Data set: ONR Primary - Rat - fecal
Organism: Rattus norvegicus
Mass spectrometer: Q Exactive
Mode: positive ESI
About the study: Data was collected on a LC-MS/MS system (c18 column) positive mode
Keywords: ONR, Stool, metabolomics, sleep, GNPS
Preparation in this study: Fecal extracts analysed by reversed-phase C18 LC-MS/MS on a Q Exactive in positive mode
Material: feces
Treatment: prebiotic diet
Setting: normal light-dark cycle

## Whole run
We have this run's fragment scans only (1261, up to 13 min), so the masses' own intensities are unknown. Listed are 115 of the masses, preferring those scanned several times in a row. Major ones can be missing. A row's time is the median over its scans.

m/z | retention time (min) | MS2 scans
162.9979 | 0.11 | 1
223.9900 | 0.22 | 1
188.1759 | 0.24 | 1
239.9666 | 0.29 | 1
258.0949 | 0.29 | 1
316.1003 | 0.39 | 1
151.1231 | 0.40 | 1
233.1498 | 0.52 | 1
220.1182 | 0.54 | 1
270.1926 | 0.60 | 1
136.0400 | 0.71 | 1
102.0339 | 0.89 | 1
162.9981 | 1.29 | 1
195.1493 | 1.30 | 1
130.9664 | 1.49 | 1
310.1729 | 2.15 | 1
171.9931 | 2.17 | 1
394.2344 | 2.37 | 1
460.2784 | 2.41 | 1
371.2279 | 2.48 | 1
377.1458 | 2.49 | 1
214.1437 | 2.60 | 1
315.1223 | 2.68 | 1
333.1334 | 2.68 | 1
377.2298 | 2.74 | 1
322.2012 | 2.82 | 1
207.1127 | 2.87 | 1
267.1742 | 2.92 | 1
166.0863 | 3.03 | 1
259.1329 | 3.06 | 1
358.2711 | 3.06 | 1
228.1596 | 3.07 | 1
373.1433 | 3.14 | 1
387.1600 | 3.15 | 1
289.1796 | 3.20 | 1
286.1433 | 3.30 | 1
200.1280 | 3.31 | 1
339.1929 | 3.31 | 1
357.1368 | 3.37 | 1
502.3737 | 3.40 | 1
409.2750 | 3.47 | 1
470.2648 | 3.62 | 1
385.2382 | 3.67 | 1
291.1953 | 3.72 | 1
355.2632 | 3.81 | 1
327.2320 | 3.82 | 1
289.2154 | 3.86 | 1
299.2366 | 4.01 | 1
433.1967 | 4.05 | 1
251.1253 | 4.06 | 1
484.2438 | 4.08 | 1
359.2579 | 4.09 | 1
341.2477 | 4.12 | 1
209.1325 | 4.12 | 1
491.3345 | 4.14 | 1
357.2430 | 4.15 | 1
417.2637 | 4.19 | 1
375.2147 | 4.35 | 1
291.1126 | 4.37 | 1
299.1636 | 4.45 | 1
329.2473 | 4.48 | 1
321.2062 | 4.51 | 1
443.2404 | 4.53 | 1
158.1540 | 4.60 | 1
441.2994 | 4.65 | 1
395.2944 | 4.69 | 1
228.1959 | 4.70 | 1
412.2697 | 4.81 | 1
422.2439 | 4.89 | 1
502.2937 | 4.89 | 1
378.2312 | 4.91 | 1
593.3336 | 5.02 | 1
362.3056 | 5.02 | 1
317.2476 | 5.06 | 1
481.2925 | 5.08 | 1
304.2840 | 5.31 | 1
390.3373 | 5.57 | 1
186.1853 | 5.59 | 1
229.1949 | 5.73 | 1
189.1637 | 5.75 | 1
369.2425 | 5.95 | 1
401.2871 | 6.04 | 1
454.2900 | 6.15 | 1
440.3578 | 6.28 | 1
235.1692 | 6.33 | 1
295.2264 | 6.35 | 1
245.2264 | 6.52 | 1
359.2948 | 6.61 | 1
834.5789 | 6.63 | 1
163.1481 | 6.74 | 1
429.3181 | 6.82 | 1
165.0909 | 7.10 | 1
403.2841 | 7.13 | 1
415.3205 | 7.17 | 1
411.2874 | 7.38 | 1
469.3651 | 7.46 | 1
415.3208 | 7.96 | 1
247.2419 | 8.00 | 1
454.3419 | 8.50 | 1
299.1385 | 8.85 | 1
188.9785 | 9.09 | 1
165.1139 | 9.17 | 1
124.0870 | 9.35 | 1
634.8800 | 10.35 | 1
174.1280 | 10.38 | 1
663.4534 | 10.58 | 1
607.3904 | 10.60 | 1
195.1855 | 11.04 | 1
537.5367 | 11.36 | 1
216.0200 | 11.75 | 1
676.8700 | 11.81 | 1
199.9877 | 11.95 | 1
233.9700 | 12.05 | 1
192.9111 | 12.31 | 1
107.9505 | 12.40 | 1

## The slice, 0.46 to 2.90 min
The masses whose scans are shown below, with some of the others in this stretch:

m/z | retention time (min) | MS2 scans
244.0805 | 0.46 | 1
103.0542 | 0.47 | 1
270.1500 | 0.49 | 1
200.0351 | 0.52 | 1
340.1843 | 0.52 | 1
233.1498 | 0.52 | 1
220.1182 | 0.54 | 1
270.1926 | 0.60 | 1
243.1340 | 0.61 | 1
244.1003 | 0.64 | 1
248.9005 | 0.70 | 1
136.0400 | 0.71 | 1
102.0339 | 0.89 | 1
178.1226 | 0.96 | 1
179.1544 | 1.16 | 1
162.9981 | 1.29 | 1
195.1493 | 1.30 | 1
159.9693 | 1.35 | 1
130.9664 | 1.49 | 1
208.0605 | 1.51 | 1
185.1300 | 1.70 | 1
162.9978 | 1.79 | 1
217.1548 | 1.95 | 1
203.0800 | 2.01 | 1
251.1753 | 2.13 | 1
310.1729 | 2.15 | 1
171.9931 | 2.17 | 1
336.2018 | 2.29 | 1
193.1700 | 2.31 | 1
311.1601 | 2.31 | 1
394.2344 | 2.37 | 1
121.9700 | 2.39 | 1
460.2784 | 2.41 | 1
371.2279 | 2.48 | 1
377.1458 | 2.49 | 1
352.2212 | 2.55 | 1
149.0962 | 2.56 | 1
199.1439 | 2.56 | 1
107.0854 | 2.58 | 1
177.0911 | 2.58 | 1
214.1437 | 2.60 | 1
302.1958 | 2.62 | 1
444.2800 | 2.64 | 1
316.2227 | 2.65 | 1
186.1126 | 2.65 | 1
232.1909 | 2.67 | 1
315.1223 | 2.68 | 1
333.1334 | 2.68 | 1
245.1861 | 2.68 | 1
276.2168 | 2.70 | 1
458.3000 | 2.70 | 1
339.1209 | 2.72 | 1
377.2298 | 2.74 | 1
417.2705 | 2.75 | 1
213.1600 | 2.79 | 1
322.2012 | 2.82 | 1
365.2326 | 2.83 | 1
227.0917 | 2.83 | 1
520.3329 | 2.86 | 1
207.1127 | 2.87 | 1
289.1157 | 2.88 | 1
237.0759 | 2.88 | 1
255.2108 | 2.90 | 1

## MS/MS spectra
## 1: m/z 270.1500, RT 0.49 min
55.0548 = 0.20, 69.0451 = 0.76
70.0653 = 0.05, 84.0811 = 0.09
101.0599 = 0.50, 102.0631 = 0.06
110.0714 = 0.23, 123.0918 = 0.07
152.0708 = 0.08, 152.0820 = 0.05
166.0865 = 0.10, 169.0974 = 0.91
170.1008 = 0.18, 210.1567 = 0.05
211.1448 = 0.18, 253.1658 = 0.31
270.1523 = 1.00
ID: Fragments with one fitting formula: 152.0708 C8H10NO2+, 123.0918 C7H11N2+, 110.0714 C5H8N3+, 84.0811 C5H10N+, 70.0653 C4H8N+, 69.0451 C3H5N2+, 55.0548 C4H7+. Formula: undetermined. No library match.

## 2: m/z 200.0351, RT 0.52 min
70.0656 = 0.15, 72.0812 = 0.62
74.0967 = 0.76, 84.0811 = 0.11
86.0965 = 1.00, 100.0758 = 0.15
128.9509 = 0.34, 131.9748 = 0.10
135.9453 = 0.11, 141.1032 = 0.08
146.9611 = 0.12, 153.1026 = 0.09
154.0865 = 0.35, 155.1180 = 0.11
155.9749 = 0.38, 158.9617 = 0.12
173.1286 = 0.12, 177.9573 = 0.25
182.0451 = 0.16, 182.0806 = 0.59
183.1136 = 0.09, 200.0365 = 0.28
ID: Formula: undetermined. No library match.

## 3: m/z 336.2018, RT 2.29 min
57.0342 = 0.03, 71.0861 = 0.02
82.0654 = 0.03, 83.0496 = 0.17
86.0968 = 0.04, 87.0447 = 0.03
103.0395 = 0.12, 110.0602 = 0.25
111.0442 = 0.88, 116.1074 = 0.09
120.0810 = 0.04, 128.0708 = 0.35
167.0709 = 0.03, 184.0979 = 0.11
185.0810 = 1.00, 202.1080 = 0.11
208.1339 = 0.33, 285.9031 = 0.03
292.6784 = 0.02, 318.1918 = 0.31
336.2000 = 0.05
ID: Precursor loses H2O to 318.1918. Tentative formulas, best first: C15H30NO7+ 0.94. If right, neutral C15H29NO7, [M+H]+. Assuming C15H30NO7+: peaks explained: 318.1918 C15H28NO6+, 208.1339 C12H18NO2+, 202.1080 C9H16NO4+, 184.0979 C9H14NO3+, 128.0708 C6H10NO2+, 120.0810 C8H10N+, 116.1074 C6H14NO+, 111.0442 C6H7O2+, 110.0602 C6H8NO+, 103.0395 C4H7O3+, 86.0968 C5H12N+, 83.0496 C5H7O+. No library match.

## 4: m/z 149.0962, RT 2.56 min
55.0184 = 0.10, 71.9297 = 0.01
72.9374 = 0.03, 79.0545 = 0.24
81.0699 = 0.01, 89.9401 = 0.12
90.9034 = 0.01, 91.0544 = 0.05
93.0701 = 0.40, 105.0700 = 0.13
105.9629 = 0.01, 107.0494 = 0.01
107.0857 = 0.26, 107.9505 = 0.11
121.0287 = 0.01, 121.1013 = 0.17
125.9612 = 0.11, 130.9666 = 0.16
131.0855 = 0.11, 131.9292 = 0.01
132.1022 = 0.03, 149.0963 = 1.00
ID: Composition C10H13O+; not identified further. Confidence 1.00.
Annotated peaks: 55.0184 C3H3O+ (C7H10 lost); 79.0545 C6H7+ (C4H6O lost); 91.0544 C7H7+ (C3H6O lost); 93.0701 C7H9+ (C3H4O lost); 105.0700 C8H9+ (C2H4O lost); 107.0857 C8H11+ (C2H2O lost); 121.1013 C9H13+ (CO lost); 131.0855 C10H11+ (H2O lost); 149.0963 C10H13O+ (precursor)

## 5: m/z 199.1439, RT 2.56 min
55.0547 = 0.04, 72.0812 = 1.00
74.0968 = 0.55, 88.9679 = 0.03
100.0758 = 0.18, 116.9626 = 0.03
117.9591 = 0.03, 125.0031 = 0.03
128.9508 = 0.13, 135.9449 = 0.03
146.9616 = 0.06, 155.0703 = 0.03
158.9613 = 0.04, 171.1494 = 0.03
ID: Composition C10H19N2O2+; not identified further. Confidence 1.00.
Chance of each structure: 3,6-Diisopropylpiperazine-2,5-dione, CC(C)C1NC(=O)C(C(C)C)NC1=O as [M+H]+: 18%; 3-propan-2-yl-6-propylpiperazine-2,5-dione, CCCC1NC(=O)C(C(C)C)NC1=O as [M+H]+: 4%; Valylvaline, CC(C)C(N)C(=O)NC(C(=O)O)C(C)C as [M+H-H2O]+: 4%; something else: 74%
Annotated peaks: 55.0547 C4H7+; 72.0812 C4H10N+; 74.0968 C4H12N+; 100.0758 C5H10NO+ (C5H9NO lost)

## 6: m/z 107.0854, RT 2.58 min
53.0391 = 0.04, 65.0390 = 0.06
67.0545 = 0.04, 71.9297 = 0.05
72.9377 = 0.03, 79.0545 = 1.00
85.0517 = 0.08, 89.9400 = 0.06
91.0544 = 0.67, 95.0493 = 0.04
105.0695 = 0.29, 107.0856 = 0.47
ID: Composition C8H11+; not identified further. Confidence 1.00.
Annotated peaks: 53.0391 C4H5+ (C4H6 lost); 65.0390 C5H5+ (C3H6 lost); 67.0545 C5H7+ (C3H4 lost); 79.0545 C6H7+ (C2H4 lost); 91.0544 C7H7+ (CH4 lost); 107.0856 C8H11+ (precursor)

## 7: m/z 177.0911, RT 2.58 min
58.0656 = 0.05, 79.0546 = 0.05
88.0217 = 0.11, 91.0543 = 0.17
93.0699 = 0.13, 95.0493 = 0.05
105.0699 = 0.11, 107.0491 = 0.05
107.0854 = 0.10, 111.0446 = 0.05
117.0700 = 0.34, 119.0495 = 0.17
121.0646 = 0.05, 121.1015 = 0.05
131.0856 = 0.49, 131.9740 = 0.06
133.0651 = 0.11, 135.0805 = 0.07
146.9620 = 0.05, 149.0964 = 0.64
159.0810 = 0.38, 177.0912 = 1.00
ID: C11H13O2+; most likely C11H12O2 as [M+H]+. No structure assigned. Confidence 0.84.
Chance of each structure for C11H12O2 [M+H]+: tetracyclo[6.3.0.02,6.05,9]undecane-3,11-dione, O=C1CC2C3CC(=O)C4C3CC2C14: 6%; 2,3a,5,6,7,7a-hexahydro-1H-cyclopenta[a]pentalene-3,4-dione, O=C1CCC2=C1C1C(=O)CCC1C2: 4%; something else: 90%
Annotated peaks: 79.0546 C6H7+ (C5H6O2 lost); 91.0543 C7H7+ (C4H6O2 lost); 93.0699 C7H9+ (C4H4O2 lost); 95.0493 C6H7O+ (C5H6O lost); 105.0699 C8H9+ (C3H4O2 lost); 107.0491 C7H7O+ (C4H6O lost); 107.0854 C8H11+ (C3H2O2 lost); 111.0446 C6H7O2+ (C5H6 lost); 117.0700 C9H9+ (C2H4O2 lost); 119.0495 C8H7O+ (C3H6O lost); 121.0646 C8H9O+ (C3H4O lost); 121.1015 C9H13+ (C2O2 lost); 131.0856 C10H11+ (CH2O2 lost); 133.0651 C9H9O+ (C2H4O lost); 135.0805 C9H11O+ (C2H2O lost); 149.0964 C10H13O+ (CO lost); 159.0810 C11H11O+ (H2O lost); 177.0912 C11H13O2+ (precursor)

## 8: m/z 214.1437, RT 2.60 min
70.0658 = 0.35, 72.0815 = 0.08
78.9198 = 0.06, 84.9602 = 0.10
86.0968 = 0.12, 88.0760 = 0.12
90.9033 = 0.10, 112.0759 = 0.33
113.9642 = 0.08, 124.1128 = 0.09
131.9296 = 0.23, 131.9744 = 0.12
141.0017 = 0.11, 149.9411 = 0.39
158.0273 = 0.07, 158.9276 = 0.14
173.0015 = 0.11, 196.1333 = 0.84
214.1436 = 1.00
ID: Composition C11H20NO3+; not identified further. Confidence 0.99.
Annotated peaks: 70.0658 C4H8N+; 72.0815 C4H10N+; 86.0968 C5H12N+; 88.0760 C4H10NO+; 112.0759 C6H10NO+; 124.1128 C8H14N+ (C3H6O3 lost); 196.1333 C11H18NO2+ (H2O lost); 214.1436 C11H20NO3+ (precursor)

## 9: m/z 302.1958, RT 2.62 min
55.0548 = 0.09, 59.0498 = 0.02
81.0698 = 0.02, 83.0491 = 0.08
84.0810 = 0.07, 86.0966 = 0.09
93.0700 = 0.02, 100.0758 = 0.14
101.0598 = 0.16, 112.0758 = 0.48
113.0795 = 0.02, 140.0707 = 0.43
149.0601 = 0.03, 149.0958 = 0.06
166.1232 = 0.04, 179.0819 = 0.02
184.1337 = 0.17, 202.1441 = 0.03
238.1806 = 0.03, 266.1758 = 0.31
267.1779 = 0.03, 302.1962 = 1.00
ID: C15H28NO5+; most likely C15H27NO5 as [M+H]+. No structure assigned. Confidence 0.92.
Annotated peaks: 55.0548 C4H7+; 59.0498 C3H7O+; 81.0698 C6H9+; 83.0491 C5H7O+; 84.0810 C5H10N+; 86.0966 C5H12N+; 100.0758 C5H10NO+; 101.0598 C5H9O2+; 112.0758 C6H10NO+; 140.0707 C7H10NO2+; 149.0601 C9H9O2+; 149.0958 C10H13O+; 166.1232 C10H16NO+; 184.1337 C10H18NO2+; 202.1441 C10H20NO3+; 238.1806 C14H24NO2+ (CH2O2 + H2O lost); 266.1758 C15H24NO3+ (2 H2O lost); 302.1962 C15H28NO5+ (precursor)

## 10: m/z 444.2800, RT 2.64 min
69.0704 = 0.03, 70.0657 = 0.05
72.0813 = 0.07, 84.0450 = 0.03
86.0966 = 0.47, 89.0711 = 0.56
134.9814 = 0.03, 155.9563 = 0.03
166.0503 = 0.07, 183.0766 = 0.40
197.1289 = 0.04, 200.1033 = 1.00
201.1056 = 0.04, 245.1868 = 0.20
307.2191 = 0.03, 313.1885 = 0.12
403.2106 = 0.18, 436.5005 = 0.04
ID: C20H38N5O6+; most likely C20H37N5O6 as [M+H]+. No structure assigned. Confidence 0.99.
Chance of each structure for C20H37N5O6 [M+H]+: CC(C)CC(NC(=O)C(CC(C)C)NC(=O)C(CCC(N)=O)NC(=O)C(C)N)C(=O)O (in silico): 7%; CCC(C)C(NC(=O)C(CC(C)C)NC(=O)C(CCC(N)=O)NC(=O)C(C)N)C(=O)O (in silico): 3%; something else: 90%
Annotated peaks: 70.0657 C4H8N+; 72.0813 C4H10N+; 86.0966 C5H12N+; 89.0711 C3H9N2O+; 166.0503 C8H8NO3+; 183.0766 C8H11N2O3+; 197.1289 C10H17N2O2+; 200.1033 C8H14N3O3+; 245.1868 C12H25N2O3+; 313.1885 C14H25N4O4+

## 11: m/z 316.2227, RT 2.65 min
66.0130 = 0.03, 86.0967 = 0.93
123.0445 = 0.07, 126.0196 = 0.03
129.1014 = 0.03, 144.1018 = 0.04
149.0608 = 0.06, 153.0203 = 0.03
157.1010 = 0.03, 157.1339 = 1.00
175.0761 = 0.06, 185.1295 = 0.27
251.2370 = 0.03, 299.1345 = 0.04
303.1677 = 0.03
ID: C15H30N3O4+; most likely C15H29N3O4 as [M+H]+. No structure assigned. Confidence 0.96.
Chance of each structure for C15H29N3O4 [M+H]+: Ala-Ile-Ile, CCC(C)C(NC(=O)C(NC(=O)C(C)N)C(C)CC)C(=O)O: 8%; Ala-Ile-Leu, CCC(C)C(NC(=O)C(C)N)C(=O)NC(CC(C)C)C(=O)O: 6%; Ala-Leu-Ile, CCC(C)C(NC(=O)C(CC(C)C)NC(=O)C(C)N)C(=O)O: 5%; Ala-Leu-Leu, CC(C)CC(NC(=O)C(CC(C)C)NC(=O)C(C)N)C(=O)O: 3%; something else: 78%
Annotated peaks: 86.0967 C5H12N+; 123.0445 C7H7O2+; 144.1018 C7H14NO2+; 149.0608 C9H9O2+; 157.1339 C8H17N2O+; 185.1295 C9H17N2O2+

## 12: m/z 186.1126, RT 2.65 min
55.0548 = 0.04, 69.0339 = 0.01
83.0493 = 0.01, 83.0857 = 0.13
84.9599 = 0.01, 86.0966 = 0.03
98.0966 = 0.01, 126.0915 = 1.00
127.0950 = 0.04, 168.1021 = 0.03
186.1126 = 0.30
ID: Composition C9H16NO3+; not identified further. Confidence 0.99.
Annotated peaks: 83.0857 C6H11+; 126.0915 C7H12NO+ (C2H4O2 lost); 186.1126 C9H16NO3+ (precursor)

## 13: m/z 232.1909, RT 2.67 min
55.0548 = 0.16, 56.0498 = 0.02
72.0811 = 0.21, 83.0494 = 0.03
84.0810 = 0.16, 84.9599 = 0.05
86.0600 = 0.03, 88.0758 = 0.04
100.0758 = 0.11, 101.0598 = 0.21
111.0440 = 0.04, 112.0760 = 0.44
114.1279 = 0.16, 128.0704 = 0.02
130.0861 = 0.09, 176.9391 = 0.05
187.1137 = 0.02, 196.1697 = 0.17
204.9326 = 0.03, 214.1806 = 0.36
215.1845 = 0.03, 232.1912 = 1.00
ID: C12H26NO3+; most likely C12H25NO3 as [M+H]+. No structure assigned. Confidence 0.97.
Annotated peaks: 55.0548 C4H7+; 56.0498 C3H6N+; 72.0811 C4H10N+; 83.0494 C5H7O+; 84.0810 C5H10N+; 86.0600 C4H8NO+; 88.0758 C4H10NO+; 100.0758 C5H10NO+; 101.0598 C5H9O2+; 111.0440 C6H7O2+; 112.0760 C6H10NO+; 114.1279 C7H16N+; 130.0861 C6H12NO2+; 196.1697 C12H22NO+ (2 H2O lost); 214.1806 C12H24NO2+ (H2O lost); 232.1912 C12H26NO3+ (precursor)

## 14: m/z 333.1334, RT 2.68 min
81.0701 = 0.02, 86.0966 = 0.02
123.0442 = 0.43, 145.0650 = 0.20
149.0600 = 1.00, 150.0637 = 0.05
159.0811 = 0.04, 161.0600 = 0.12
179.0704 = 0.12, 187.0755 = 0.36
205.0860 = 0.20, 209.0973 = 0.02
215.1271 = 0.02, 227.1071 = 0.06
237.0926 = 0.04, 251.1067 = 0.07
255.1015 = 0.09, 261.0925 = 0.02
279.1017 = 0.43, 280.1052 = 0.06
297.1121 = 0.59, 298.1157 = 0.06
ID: Composition C18H21O6+; not identified further. Confidence 1.00.
Annotated peaks: 123.0442 C7H7O2+; 145.0650 C10H9O+; 149.0600 C9H9O2+; 159.0811 C11H11O+; 161.0600 C10H9O2+; 179.0704 C10H11O3+; 187.0755 C12H11O2+; 205.0860 C12H13O3+; 227.1071 C15H15O2+; 251.1067 C17H15O2+; 255.1015 C16H15O3+ (C2H6O3 lost); 279.1017 C18H15O3+ (3 H2O lost); 297.1121 C18H17O4+ (2 H2O lost)

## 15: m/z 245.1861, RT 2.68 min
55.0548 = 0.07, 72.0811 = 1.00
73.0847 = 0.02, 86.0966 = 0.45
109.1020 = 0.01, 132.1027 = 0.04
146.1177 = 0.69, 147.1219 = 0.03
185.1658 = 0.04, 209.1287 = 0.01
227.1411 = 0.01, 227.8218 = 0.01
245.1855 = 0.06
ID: C12H25N2O3+; most likely C12H24N2O3 as [M+H]+. No structure assigned. Confidence 1.00. Class: Carboxylic acids and derivatives.
Annotated peaks: 55.0548 C4H7+; 72.0811 C4H10N+; 86.0966 C5H12N+; 146.1177 C7H16NO2+ (C5H9NO lost); 245.1855 C12H25N2O3+ (precursor)

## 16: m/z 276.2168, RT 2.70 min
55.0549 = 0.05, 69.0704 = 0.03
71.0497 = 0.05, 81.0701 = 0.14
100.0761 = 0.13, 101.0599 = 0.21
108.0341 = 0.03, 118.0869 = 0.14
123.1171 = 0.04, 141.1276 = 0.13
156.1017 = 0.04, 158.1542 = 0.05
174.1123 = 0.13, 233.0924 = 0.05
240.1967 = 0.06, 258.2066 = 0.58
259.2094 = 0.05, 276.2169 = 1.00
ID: C14H30NO4+; most likely C14H29NO4 as [M+H]+. No structure assigned. Confidence 0.83.
Annotated peaks: 55.0549 C4H7+; 69.0704 C5H9+; 71.0497 C4H7O+; 81.0701 C6H9+; 100.0761 C5H10NO+; 101.0599 C5H9O2+; 118.0869 C5H12NO2+; 123.1171 C9H15+; 141.1276 C9H17O+; 158.1542 C9H20NO+; 174.1123 C8H16NO3+; 240.1967 C14H26NO2+ (2 H2O lost); 258.2066 C14H28NO3+ (H2O lost); 276.2169 C14H30NO4+ (precursor)

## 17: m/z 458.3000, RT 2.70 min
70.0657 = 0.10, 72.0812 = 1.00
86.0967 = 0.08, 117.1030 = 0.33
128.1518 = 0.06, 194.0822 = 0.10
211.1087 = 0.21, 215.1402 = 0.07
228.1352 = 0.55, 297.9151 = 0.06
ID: C21H40N5O6+; most likely C21H39N5O6 as [M+H]+. No structure assigned. Confidence 0.98.
Chance of each structure for C21H39N5O6 [M+H]+: CC(C)CC(NC(=O)C(NC(=O)C(CCC(N)=O)NC(=O)C(N)C(C)C)C(C)C)C(=O)O (in silico): 7%; CCC(C)C(NC(=O)C(NC(=O)C(CCC(N)=O)NC(=O)C(N)C(C)C)C(C)C)C(=O)O (in silico): 3%; something else: 90%
Annotated peaks: 70.0657 C4H8N+; 72.0812 C4H10N+; 86.0967 C5H12N+; 117.1030 C5H13N2O+; 194.0822 C10H12NO3+; 211.1087 C10H15N2O3+; 215.1402 C10H19N2O3+; 228.1352 C10H18N3O3+

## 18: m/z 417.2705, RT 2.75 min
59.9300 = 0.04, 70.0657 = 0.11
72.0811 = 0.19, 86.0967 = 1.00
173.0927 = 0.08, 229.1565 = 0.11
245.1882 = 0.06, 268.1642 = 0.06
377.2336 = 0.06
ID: C19H37N4O6+; most likely C19H36N4O6 as [M+H]+. No structure assigned. Confidence 0.97. Class: Polypeptides.
Chance of each structure for C19H36N4O6 [M+H]+: CCC(C)C(NC(=O)C(CC(C)C)NC(=O)C(NC(=O)C(C)N)C(C)O)C(=O)O (in silico): 7%; CCC(C)C(NC(=O)C(NC(=O)C(C)N)C(C)O)C(=O)NC(CC(C)C)C(=O)O (in silico): 4%; CCC(C)C(NC(=O)C(NC(=O)C(NC(=O)C(C)N)C(C)O)C(C)CC)C(=O)O (in silico): 3%; something else: 86%
Annotated peaks: 70.0657 C4H8N+; 72.0811 C4H10N+; 86.0967 C5H12N+; 173.0927 C7H13N2O3+

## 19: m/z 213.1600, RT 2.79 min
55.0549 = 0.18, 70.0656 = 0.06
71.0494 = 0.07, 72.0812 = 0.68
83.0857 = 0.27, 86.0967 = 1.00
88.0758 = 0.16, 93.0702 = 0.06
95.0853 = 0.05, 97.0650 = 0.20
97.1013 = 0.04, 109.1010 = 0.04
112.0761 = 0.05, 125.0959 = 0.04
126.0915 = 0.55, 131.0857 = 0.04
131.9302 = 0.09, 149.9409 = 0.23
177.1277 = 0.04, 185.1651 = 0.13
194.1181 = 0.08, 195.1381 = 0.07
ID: Composition C11H21N2O2+; not identified further. Confidence 1.00.
Annotated peaks: 55.0549 C4H7+; 70.0656 C4H8N+; 71.0494 C4H7O+; 72.0812 C4H10N+; 83.0857 C6H11+; 86.0967 C5H12N+; 88.0758 C4H10NO+; 93.0702 C7H9+; 95.0853 C7H11+; 97.0650 C6H9O+; 97.1013 C7H13+; 109.1010 C8H13+; 112.0761 C6H10NO+; 125.0959 C8H13O+ (C3H8N2O lost); 126.0915 C7H12NO+ (C4H9NO lost); 131.0857 C10H11+; 185.1651 C10H21N2O+ (CO lost)

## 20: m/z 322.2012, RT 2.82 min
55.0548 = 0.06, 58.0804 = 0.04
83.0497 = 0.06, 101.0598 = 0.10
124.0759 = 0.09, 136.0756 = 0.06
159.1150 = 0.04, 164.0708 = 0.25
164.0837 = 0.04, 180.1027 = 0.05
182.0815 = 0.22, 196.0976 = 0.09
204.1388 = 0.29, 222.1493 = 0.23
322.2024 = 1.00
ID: Composition C18H28NO4+; not identified further. Confidence 0.98.
Annotated peaks: 55.0548 C4H7+; 83.0497 C5H7O+; 101.0598 C5H9O2+; 124.0759 C7H10NO+; 136.0756 C8H10NO+; 164.0708 C9H10NO2+; 164.0837 C10H12O2+•; 180.1027 C10H14NO2+; 182.0815 C9H12NO3+; 196.0976 C10H14NO3+; 204.1388 C13H18NO+; 222.1493 C13H20NO2+; 322.2024 C18H28NO4+ (precursor)

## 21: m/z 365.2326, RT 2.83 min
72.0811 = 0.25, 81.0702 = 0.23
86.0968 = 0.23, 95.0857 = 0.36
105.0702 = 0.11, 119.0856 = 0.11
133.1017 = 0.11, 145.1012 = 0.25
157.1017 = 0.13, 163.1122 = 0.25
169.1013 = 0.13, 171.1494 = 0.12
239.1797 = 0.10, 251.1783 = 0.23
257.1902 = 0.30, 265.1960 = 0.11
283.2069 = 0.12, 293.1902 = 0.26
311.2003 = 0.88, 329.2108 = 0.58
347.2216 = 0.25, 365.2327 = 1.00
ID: Precursor ion composition C21H33O5+; no structure assigned.
Annotated peaks: 81.0702 C6H9+; 95.0857 C7H11+; 105.0702 C8H9+; 119.0856 C9H11+; 133.1017 C10H13+; 145.1012 C11H13+; 157.1017 C12H13+; 163.1122 C11H15O+; 169.1013 C13H13+; 239.1797 C18H23+; 257.1902 C18H25O+; 265.1960 C20H25+; 283.2069 C20H27O+; 293.1902 C21H25O+; 311.2003 C21H27O2+ (3 H2O lost); 329.2108 C21H29O3+ (2 H2O lost); 347.2216 C21H31O4+ (H2O lost); 365.2327 C21H33O5+ (precursor)

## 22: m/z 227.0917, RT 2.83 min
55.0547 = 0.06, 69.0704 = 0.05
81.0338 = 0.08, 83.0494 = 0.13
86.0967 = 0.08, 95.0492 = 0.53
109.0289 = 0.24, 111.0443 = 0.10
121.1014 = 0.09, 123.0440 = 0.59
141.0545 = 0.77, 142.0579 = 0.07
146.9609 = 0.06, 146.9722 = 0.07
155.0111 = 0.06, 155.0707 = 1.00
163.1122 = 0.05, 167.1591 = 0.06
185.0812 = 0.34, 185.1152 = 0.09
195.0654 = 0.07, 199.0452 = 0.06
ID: Composition C11H15O5+; not identified further. Confidence 0.98.
Annotated peaks: 55.0547 C4H7+; 69.0704 C5H9+; 81.0338 C5H5O+; 83.0494 C5H7O+; 95.0492 C6H7O+; 109.0289 C6H5O2+; 111.0443 C6H7O2+; 121.1014 C9H13+; 123.0440 C7H7O2+; 141.0545 C7H9O3+ (C4H6O2 lost); 155.0707 C8H11O3+ (C3H4O2 lost); 185.0812 C9H13O4+ (C2H2O lost); 195.0654 C10H11O4+ (CH4O lost)

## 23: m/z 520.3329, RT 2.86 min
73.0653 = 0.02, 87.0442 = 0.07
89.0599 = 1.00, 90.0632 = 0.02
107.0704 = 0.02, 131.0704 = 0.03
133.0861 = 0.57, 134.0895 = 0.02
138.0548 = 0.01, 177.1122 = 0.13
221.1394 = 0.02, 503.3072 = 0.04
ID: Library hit: undecaethylene glycol; C22H46O12; [M+NH4]+; C(COCCOCCOCCOCCO)OCCOCCOCCOCCOCCOCCO. Class: Organic oxygen compounds / Organooxygen compounds.
Annotated peaks: 73.0653 C4H9O+; 87.0442 C4H7O2+; 89.0599 C4H9O2+; 131.0704 C6H11O3+; 133.0861 C6H13O3+; 177.1122 C8H17O4+; 221.1394 C10H21O5+; 503.3072 C22H47O12+ (NH3 lost)

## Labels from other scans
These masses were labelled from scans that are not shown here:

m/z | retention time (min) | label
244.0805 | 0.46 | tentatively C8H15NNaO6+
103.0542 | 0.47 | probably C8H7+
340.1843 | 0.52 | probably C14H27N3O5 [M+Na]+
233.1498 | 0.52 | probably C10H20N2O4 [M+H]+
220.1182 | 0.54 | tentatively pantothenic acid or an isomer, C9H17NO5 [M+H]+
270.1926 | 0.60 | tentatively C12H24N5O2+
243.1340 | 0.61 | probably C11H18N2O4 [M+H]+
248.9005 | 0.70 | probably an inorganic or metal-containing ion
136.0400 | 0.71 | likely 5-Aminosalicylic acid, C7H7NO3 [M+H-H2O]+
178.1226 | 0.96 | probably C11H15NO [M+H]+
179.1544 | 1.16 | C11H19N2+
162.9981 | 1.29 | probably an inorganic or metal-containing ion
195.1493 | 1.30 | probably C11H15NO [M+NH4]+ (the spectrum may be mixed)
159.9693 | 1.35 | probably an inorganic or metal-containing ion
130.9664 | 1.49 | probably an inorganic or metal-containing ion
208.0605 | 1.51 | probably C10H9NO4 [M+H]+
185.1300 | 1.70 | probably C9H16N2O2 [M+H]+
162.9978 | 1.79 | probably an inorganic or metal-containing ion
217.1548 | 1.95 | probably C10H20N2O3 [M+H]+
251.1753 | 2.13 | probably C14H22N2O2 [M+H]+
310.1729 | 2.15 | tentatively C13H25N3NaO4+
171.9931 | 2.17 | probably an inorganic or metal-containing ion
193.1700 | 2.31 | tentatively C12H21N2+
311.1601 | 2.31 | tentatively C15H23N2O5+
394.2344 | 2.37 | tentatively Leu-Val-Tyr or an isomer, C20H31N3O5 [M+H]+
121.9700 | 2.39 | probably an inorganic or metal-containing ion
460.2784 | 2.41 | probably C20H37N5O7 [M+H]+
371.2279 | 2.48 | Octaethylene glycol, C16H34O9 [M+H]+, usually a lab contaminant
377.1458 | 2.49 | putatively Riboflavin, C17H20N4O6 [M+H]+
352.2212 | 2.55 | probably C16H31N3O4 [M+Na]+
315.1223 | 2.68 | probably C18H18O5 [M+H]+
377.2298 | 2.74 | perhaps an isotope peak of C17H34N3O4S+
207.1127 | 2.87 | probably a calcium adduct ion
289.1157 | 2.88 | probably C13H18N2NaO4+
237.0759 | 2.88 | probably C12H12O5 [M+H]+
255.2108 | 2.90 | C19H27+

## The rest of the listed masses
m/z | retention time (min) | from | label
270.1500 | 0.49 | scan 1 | unknown
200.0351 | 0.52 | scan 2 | unknown
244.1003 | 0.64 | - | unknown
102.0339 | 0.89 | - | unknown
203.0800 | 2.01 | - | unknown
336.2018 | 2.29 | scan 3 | unknown
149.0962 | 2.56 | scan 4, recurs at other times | C10H13O+ (perhaps background, or a peak's tail)
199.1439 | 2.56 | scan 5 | C10H19N2O2+
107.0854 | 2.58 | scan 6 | C8H11+
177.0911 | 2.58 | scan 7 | probably C11H12O2 [M+H]+
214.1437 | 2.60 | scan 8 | C11H20NO3+
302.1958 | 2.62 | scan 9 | probably C15H27NO5 [M+H]+
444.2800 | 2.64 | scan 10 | probably C20H37N5O6 [M+H]+
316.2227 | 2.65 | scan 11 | probably C15H29N3O4 [M+H]+
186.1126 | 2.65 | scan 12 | C9H16NO3+
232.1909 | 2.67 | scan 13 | probably C12H25NO3 [M+H]+
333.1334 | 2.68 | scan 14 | C18H21O6+
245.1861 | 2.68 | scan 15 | probably C12H24N2O3 [M+H]+
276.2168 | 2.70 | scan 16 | probably C14H29NO4 [M+H]+
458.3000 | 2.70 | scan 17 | probably C21H39N5O6 [M+H]+
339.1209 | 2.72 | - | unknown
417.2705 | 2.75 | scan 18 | probably C19H36N4O6 [M+H]+
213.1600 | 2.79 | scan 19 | C11H21N2O2+
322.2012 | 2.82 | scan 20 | C18H28NO4+
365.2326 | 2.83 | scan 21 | C21H33O5+
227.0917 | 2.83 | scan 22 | C11H15O5+
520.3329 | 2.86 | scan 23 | putatively undecaethylene glycol, C22H46O12 [M+NH4]+, usually a lab contaminant